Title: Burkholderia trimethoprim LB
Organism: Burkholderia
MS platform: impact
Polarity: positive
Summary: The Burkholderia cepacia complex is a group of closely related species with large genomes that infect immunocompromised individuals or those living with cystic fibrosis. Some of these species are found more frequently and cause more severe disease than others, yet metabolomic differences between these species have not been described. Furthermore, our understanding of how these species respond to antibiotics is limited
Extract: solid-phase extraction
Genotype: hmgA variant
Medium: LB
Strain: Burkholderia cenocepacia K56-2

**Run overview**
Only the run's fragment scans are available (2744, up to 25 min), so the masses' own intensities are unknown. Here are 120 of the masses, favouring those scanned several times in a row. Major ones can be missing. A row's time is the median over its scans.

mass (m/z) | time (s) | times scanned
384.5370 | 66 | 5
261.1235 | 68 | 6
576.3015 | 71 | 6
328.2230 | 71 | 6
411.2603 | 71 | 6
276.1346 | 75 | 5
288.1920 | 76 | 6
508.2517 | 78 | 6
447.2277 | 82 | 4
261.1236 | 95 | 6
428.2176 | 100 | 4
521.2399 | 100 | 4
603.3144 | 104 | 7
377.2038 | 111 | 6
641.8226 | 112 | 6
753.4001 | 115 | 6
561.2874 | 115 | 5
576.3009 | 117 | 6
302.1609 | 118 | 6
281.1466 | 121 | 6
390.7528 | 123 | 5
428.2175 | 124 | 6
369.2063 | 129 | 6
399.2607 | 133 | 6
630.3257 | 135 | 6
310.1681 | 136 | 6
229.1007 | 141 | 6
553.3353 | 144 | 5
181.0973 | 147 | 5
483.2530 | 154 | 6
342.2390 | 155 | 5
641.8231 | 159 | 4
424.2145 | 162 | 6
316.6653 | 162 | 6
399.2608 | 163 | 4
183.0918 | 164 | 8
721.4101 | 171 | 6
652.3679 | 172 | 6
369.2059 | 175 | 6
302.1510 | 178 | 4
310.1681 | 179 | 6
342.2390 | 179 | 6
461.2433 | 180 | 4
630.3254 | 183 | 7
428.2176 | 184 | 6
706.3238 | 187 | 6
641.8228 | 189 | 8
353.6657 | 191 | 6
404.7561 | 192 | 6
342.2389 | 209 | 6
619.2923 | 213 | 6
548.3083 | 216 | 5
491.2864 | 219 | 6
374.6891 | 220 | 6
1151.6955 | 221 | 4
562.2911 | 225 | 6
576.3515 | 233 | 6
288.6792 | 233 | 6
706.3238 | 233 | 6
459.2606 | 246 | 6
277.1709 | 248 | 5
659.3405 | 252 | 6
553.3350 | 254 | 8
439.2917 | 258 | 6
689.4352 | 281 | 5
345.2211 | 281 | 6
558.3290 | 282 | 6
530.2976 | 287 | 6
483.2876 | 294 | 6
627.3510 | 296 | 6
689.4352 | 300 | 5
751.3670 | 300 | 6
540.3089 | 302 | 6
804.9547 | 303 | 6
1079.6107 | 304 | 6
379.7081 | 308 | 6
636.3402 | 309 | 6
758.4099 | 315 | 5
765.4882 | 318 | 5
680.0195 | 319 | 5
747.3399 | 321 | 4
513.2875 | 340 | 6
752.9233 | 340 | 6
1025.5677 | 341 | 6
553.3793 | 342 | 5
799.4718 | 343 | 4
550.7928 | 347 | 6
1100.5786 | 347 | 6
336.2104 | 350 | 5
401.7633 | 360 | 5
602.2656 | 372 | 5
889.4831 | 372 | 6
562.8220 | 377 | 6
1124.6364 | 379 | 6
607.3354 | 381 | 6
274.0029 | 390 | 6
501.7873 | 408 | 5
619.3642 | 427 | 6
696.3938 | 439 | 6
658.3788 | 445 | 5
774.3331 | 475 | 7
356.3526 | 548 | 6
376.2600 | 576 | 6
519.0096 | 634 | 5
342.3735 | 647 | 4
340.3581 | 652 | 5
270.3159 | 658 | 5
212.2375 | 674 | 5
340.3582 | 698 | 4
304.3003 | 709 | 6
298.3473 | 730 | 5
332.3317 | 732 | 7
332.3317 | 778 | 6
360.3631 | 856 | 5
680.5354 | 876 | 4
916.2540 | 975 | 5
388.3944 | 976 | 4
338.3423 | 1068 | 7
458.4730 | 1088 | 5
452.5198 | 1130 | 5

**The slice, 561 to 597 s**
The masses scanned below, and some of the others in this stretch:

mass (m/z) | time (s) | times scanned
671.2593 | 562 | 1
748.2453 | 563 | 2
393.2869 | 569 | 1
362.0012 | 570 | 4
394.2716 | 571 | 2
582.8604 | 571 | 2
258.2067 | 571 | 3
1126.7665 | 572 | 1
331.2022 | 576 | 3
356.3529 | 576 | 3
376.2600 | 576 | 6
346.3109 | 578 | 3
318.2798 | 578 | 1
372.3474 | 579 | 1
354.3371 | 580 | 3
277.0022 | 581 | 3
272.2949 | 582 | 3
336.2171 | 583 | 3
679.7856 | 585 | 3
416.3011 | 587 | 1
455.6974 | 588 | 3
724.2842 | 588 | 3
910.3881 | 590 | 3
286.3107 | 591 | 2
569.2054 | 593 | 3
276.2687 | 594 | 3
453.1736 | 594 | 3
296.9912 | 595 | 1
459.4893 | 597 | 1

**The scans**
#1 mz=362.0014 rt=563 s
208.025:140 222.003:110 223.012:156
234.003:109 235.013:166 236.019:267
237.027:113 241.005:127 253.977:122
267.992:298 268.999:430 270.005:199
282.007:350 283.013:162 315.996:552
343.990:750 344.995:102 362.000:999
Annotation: Reads as metal adduct ion.

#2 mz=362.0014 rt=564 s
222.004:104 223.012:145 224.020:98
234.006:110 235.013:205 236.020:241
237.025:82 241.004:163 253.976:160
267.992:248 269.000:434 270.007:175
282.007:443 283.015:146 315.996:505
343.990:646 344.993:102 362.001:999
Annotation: Reads as metal adduct ion.

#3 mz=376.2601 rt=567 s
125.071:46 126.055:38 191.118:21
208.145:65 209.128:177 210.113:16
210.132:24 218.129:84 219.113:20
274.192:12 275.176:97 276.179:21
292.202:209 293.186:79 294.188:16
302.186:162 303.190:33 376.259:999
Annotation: [M+H]+ of C21H33N3O3, probably CC(C)(C)C(=O)Nc1cc(NC(=O)C(C)(C)C)cc(NC(=O)C(C)(C)C)c1. Class: Benzene and substituted derivatives.
Chance of each structure for C21H33N3O3 [M+H]+:
CC(C)(C)C(=O)Nc1cc(NC(=O)C(C)(C)C)cc(NC(=O)C(C)(C)C)c1, p=0.71
not listed, p=0.29
Peaks:
m/z 125.071 C6H9N2O+
m/z 126.055 C6H8NO2+
m/z 191.118 C11H15N2O+
m/z 208.145 C11H18N3O+
m/z 209.128 C11H17N2O2+
m/z 210.113 C11H16NO3+
m/z 218.129 C12H16N3O+
m/z 219.113 C12H15N2O2+
m/z 274.192 C16H24N3O+
m/z 275.176 C16H23N2O2+ from *c1cc(NC(=O)C(C)(C)C)cc(NC(=O)C(C)(C)C)c1
m/z 292.202 C16H26N3O2+ from *Nc1cc(NC(=O)C(C)(C)C)cc(NC(=O)C(C)(C)C)c1
m/z 293.186 C16H25N2O3+ (C5H9N lost)
m/z 302.186 C17H24N3O2+ (C4H10O lost)
m/z 376.259 C21H34N3O3+ (precursor)

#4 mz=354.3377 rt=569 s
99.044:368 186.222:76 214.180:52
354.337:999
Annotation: Best ion formula, uncertain: C22H44NO2+. This scan alone may not settle the call.
Peaks:
m/z 99.044 C5H7O2+
m/z 186.222 C12H28N+
m/z 214.180 C12H24NO2+
m/z 354.337 C22H44NO2+ (precursor)

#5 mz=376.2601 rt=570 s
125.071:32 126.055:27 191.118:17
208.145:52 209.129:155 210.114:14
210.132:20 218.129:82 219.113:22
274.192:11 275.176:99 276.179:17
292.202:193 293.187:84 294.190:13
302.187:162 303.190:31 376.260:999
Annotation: Ion formula C21H34N3O3+; adduct and structure open. Class: Benzene and substituted derivatives.
Peaks:
m/z 125.071 C6H9N2O+
m/z 126.055 C6H8NO2+
m/z 191.118 C11H15N2O+
m/z 208.145 C11H18N3O+
m/z 209.129 C11H17N2O2+
m/z 218.129 C12H16N3O+
m/z 219.113 C12H15N2O2+
m/z 274.192 C16H24N3O+
m/z 275.176 C16H23N2O2+
m/z 292.202 C16H26N3O2+ (C5H8O lost)
m/z 302.187 C17H24N3O2+ (C4H10O lost)
m/z 376.260 C21H34N3O3+ (precursor)

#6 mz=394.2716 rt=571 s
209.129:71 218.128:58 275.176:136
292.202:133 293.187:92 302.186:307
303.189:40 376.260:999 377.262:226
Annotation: Ion C21H36N3O4+, likely [M+H]+ of C21H35N3O4; structure open.
Chance of each structure for C21H35N3O4 [M+H]+:
CC(C)(C)C(=O)NCC1OC(Cc2cc(CN3CCCCC3)on2)CCC1O (in silico), p=0.10
not listed, p=0.90
Peaks:
m/z 209.129 C11H17N2O2+
m/z 218.128 C12H16N3O+
m/z 275.176 C16H23N2O2+
m/z 292.202 C16H26N3O2+
m/z 376.260 C21H34N3O3+ (H2O lost)

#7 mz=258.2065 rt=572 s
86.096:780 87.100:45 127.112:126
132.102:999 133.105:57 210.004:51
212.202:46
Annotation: Ion C14H28NO3+, likely [M+H]+ of C14H27NO3; structure open. Class: Carboxylic acids and derivatives.
Chance of each structure for C14H27NO3 [M+H]+:
Leu-C8:0, CCCCCCCC(=O)NC(CC(C)C)C(=O)O, p=0.14
3-methyl-2-(octanoylamino)pentanoic acid, CCCCCCCC(=O)NC(C(=O)O)C(C)CC (in silico), p=0.06
not listed, p=0.80
Peaks:
m/z 86.096 C5H12N+
m/z 127.112 C8H15O+
m/z 132.102 C6H14NO2+
m/z 212.202 C13H26NO+ (CH2O2 lost)

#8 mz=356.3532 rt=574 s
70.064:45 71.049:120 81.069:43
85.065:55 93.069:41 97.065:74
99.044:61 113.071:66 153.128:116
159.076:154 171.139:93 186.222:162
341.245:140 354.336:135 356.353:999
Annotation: Best ion formula, uncertain: C22H46NO2+. This scan alone may not settle the call.
Peaks:
m/z 70.064 C4H8N+
m/z 71.049 C4H7O+
m/z 81.069 C6H9+
m/z 85.065 C5H9O+
m/z 93.069 C7H9+
m/z 97.065 C6H9O+
m/z 99.044 C5H7O2+
m/z 153.128 C10H17O+
m/z 186.222 C12H28N+
m/z 356.353 C22H46NO2+ (precursor)

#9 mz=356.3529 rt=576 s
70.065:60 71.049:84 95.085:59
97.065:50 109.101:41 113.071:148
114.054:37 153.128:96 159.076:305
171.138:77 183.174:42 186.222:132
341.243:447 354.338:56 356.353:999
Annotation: Best ion formula, uncertain: C22H46NO2+. This scan alone may not settle the call.

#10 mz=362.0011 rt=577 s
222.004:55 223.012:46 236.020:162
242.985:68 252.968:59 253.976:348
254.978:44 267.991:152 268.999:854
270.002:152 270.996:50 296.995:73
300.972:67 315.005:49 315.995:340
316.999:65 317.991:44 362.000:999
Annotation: Reads as metal adduct ion.

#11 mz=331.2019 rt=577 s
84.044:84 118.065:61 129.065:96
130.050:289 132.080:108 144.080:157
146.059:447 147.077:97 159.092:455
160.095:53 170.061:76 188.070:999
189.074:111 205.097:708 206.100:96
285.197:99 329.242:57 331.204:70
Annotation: Tentative: Trp-C8:0 (C19H26N2O3, [M+H]+), CCCCCCCC(=O)NC(Cc1c[nH]c2ccccc12)C(=O)O, or a close isomer.
Peaks:
m/z 118.065 C8H8N+
m/z 132.080 C9H10N+
m/z 144.080 C10H10N+
m/z 146.059 C9H8NO+
m/z 159.092 C10H11N2+
m/z 188.070 C11H10NO2+
m/z 205.097 C11H13N2O2+
m/z 285.197 C18H25N2O+ (CH2O2 lost)
m/z 331.204 C19H27N2O3+ (precursor)

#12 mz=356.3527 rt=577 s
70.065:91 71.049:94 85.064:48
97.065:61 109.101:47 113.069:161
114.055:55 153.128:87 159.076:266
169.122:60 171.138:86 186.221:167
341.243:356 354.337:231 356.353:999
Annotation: Best ion formula, uncertain: C22H46NO2+. This scan alone may not settle the call.

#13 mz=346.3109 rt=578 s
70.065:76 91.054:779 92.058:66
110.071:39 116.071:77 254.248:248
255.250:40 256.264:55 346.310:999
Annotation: Ion C23H40NO+, likely [M]+ of C23H40NO; structure open.
Chance of each structure for C23H40NO [M]+:
CC(=O)CCCCCCCCCCCC[N+](C)(C)Cc1ccccc1, p=0.51
not listed, p=0.49
Peaks:
m/z 70.065 C4H8N+
m/z 91.054 C7H7+
m/z 254.248 C16H32NO+ (C7H8 lost)
m/z 256.264 C16H34NO+ (C7H6 lost)
m/z 346.310 C23H40NO+ (precursor)

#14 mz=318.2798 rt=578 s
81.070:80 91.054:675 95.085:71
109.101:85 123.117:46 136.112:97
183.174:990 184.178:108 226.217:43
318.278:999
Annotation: Ion formula C21H36NO+; adduct and structure open. Class: Benzene and substituted derivatives.
Peaks:
m/z 81.070 C6H9+
m/z 91.054 C7H7+
m/z 95.085 C7H11+
m/z 109.101 C8H13+
m/z 123.117 C9H15+
m/z 136.112 C9H14N+
m/z 183.174 C12H23O+
m/z 226.217 C14H28NO+ (C7H8 lost)
m/z 318.278 C21H36NO+ (precursor)

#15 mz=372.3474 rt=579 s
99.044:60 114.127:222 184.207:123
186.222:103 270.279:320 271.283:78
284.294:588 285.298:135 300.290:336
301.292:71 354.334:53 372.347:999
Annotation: Best ion formula, uncertain: C22H46NO3+.
Peaks:
m/z 99.044 C5H7O2+
m/z 114.127 C7H16N+
m/z 184.207 C12H26N+
m/z 186.222 C12H28N+
m/z 270.279 C17H36NO+
m/z 284.294 C18H38NO+ (C4H8O2 lost)
m/z 300.290 C18H38NO2+ (C4H8O lost)
m/z 372.347 C22H46NO3+ (precursor)

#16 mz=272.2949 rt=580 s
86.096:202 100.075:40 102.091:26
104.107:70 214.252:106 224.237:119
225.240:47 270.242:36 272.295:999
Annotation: Ion formula C17H38NO+; adduct and structure open. Class: Organonitrogen compounds.
Peaks:
m/z 86.096 C5H12N+
m/z 102.091 C5H12NO+
m/z 104.107 C5H14NO+
m/z 214.252 C14H32N+ (C3H6O lost)
m/z 224.237 C15H30N+
m/z 272.295 C17H38NO+ (precursor)

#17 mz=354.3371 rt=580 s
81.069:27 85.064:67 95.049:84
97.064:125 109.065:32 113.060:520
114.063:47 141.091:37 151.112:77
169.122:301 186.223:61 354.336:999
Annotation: Ion formula C22H44NO2+; adduct and structure open.
Peaks:
m/z 81.069 C6H9+
m/z 85.064 C5H9O+
m/z 95.049 C6H7O+
m/z 97.064 C6H9O+
m/z 109.065 C7H9O+
m/z 113.060 C6H9O2+
m/z 141.091 C8H13O2+
m/z 151.112 C10H15O+
m/z 169.122 C10H17O2+
m/z 354.336 C22H44NO2+ (precursor)

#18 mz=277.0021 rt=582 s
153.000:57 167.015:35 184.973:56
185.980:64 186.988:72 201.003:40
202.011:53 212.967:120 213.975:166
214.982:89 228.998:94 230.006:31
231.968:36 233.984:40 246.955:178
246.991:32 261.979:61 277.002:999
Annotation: Ion C10H13O3S3+, likely [M+H]+ of C10H12O3S3; structure open.
Peaks:
m/z 153.000 C7H5O2S+
m/z 167.015 C8H7O2S+
m/z 184.973 C7H5O2S2+ (C3H8OS lost)
m/z 185.980 C7H6O2S2+•
m/z 186.988 C7H7O2S2+ (C3H6OS lost)
m/z 201.003 C8H9O2S2+ (C2H4OS lost)
m/z 202.011 C8H10O2S2+•
m/z 212.967 C8H5O3S2+
m/z 213.975 C8H6O3S2+•
m/z 228.998 C9H9O3S2+ (CH4S lost)
m/z 230.006 C9H10O3S2+•
m/z 231.968 C8H8O2S3+•
m/z 233.984 C8H10O2S3+•
m/z 246.955 C8H7O3S3+ (C2H6 lost)
m/z 246.991 C9H11O2S3+ (CH2O lost)
m/z 261.979 C9H10O3S3+•
m/z 277.002 C10H13O3S3+ (precursor)

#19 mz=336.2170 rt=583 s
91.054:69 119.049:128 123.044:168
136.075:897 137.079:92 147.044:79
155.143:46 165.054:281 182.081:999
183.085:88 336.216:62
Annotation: Level 2: C10:0 N-Acyl Tyrosine | C19H29NO4 | [M+H]+ | CCCCCCCCCC(=O)NC(Cc1ccc(O)cc1)C(=O)O. Belongs to Carboxylic acids and derivatives.
Peaks:
m/z 91.054 C7H7+ benzyl/tropylium
m/z 119.049 C8H7O+
m/z 123.044 C7H7O2+
m/z 136.075 C8H10NO+ tyrosine immonium
m/z 147.044 C9H7O2+
m/z 155.143 C10H19O+ from *C(=O)CCCCCCCCC
m/z 165.054 C9H9O3+ from *C(Cc1ccc(O)cc1)C(=O)O
m/z 182.081 C9H12NO3+ from *NC(Cc1ccc(O)cc1)C(=O)O
m/z 336.216 C19H30NO4+ (precursor)

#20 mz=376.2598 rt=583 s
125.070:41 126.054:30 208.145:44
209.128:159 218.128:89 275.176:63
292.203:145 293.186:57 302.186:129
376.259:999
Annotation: [M+H]+ of C21H33N3O3, probably CC(C)(C)C(=O)Nc1cc(NC(=O)C(C)(C)C)cc(NC(=O)C(C)(C)C)c1. Class: Benzene and substituted derivatives.
Chance of each structure for C21H33N3O3 [M+H]+:
CC(C)(C)C(=O)Nc1cc(NC(=O)C(C)(C)C)cc(NC(=O)C(C)(C)C)c1, p=0.70
not listed, p=0.30
Peaks:
m/z 125.070 C6H9N2O+
m/z 126.054 C6H8NO2+
m/z 208.145 C11H18N3O+
m/z 209.128 C11H17N2O2+
m/z 218.128 C12H16N3O+
m/z 275.176 C16H23N2O2+ from *c1cc(NC(=O)C(C)(C)C)cc(NC(=O)C(C)(C)C)c1
m/z 292.203 C16H26N3O2+ from *Nc1cc(NC(=O)C(C)(C)C)cc(NC(=O)C(C)(C)C)c1
m/z 293.186 C16H25N2O3+ (C5H9N lost)
m/z 302.186 C17H24N3O2+ (C4H10O lost)
m/z 376.259 C21H34N3O3+ (precursor)

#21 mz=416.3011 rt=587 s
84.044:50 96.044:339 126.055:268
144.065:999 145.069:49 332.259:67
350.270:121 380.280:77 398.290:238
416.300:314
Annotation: Best ion formula, uncertain: C22H42NO6+.
Peaks:
m/z 84.044 C4H6NO+
m/z 96.044 C5H6NO+
m/z 126.055 C6H8NO2+
m/z 144.065 C6H10NO3+
m/z 332.259 C21H34NO2+
m/z 380.280 C22H38NO4+ (2 H2O lost)
m/z 398.290 C22H40NO5+ (H2O lost)
m/z 416.300 C22H42NO6+ (precursor)

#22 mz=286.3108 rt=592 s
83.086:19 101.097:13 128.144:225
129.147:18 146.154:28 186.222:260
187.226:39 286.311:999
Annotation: Ion formula C18H40NO+; adduct and structure open.
Peaks:
m/z 83.086 C6H11+
m/z 101.097 C6H13O+
m/z 128.144 C8H18N+
m/z 146.154 C8H20NO+
m/z 186.222 C12H28N+
m/z 286.311 C18H40NO+ (precursor)

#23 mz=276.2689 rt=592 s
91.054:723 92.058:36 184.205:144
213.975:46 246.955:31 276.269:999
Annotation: Best ion formula, uncertain: C19H34N+. The call may need more than this one scan.
Chance of each structure for C19H34N [M]+:
Benzyl-dimethyl-decylammonium, CCCCCCCCCC[N+](C)(C)Cc1ccccc1, p=0.34
not listed, p=0.66
Peaks:
m/z 91.054 C7H7+
m/z 184.205 C12H26N+ (C7H8 lost)
m/z 276.269 C19H34N+ (precursor)

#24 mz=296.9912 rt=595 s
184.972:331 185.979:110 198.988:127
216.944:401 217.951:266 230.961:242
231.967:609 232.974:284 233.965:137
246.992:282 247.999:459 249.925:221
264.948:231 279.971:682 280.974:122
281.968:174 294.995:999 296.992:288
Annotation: Reads as inorganic or metal-containing ion.

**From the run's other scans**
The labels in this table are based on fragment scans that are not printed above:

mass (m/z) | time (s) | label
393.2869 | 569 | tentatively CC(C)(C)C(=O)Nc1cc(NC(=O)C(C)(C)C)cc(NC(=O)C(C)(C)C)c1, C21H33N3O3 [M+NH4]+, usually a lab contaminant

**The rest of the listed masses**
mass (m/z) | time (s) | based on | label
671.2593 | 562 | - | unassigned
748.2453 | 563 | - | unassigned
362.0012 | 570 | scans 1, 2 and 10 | probably a metal adduct ion
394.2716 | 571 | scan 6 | probably C21H35N3O4 [M+H]+
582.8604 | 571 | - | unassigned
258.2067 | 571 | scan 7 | probably C14H27NO3 [M+H]+
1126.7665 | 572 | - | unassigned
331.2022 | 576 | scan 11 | tentatively Trp-C8:0 or an isomer, C19H26N2O3 [M+H]+
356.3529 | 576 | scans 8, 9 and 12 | tentatively C22H46NO2+
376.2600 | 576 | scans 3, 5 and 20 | likely CC(C)(C)C(=O)Nc1cc(NC(=O)C(C)(C)C)cc(NC(=O)C(C)(C)C)c1, C21H33N3O3 [M+H]+, usually a lab contaminant
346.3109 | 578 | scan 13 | probably C23H40NO [M]+
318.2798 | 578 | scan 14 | C21H36NO+
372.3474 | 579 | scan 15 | tentatively C22H46NO3+
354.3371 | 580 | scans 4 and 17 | tentatively C22H44NO2+
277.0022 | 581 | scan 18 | probably C10H12O3S3 [M+H]+
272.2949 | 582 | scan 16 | C17H38NO+
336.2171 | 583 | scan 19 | putatively C10:0 N-Acyl Tyrosine, C19H29NO4 [M+H]+
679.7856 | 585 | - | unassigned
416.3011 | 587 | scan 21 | tentatively C22H42NO6+
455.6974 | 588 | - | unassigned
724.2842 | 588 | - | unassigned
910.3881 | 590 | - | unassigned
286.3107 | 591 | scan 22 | C18H40NO+
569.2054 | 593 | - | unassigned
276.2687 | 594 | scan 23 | tentatively C19H34N+
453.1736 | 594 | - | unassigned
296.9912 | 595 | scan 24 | probably an inorganic or metal-containing ion
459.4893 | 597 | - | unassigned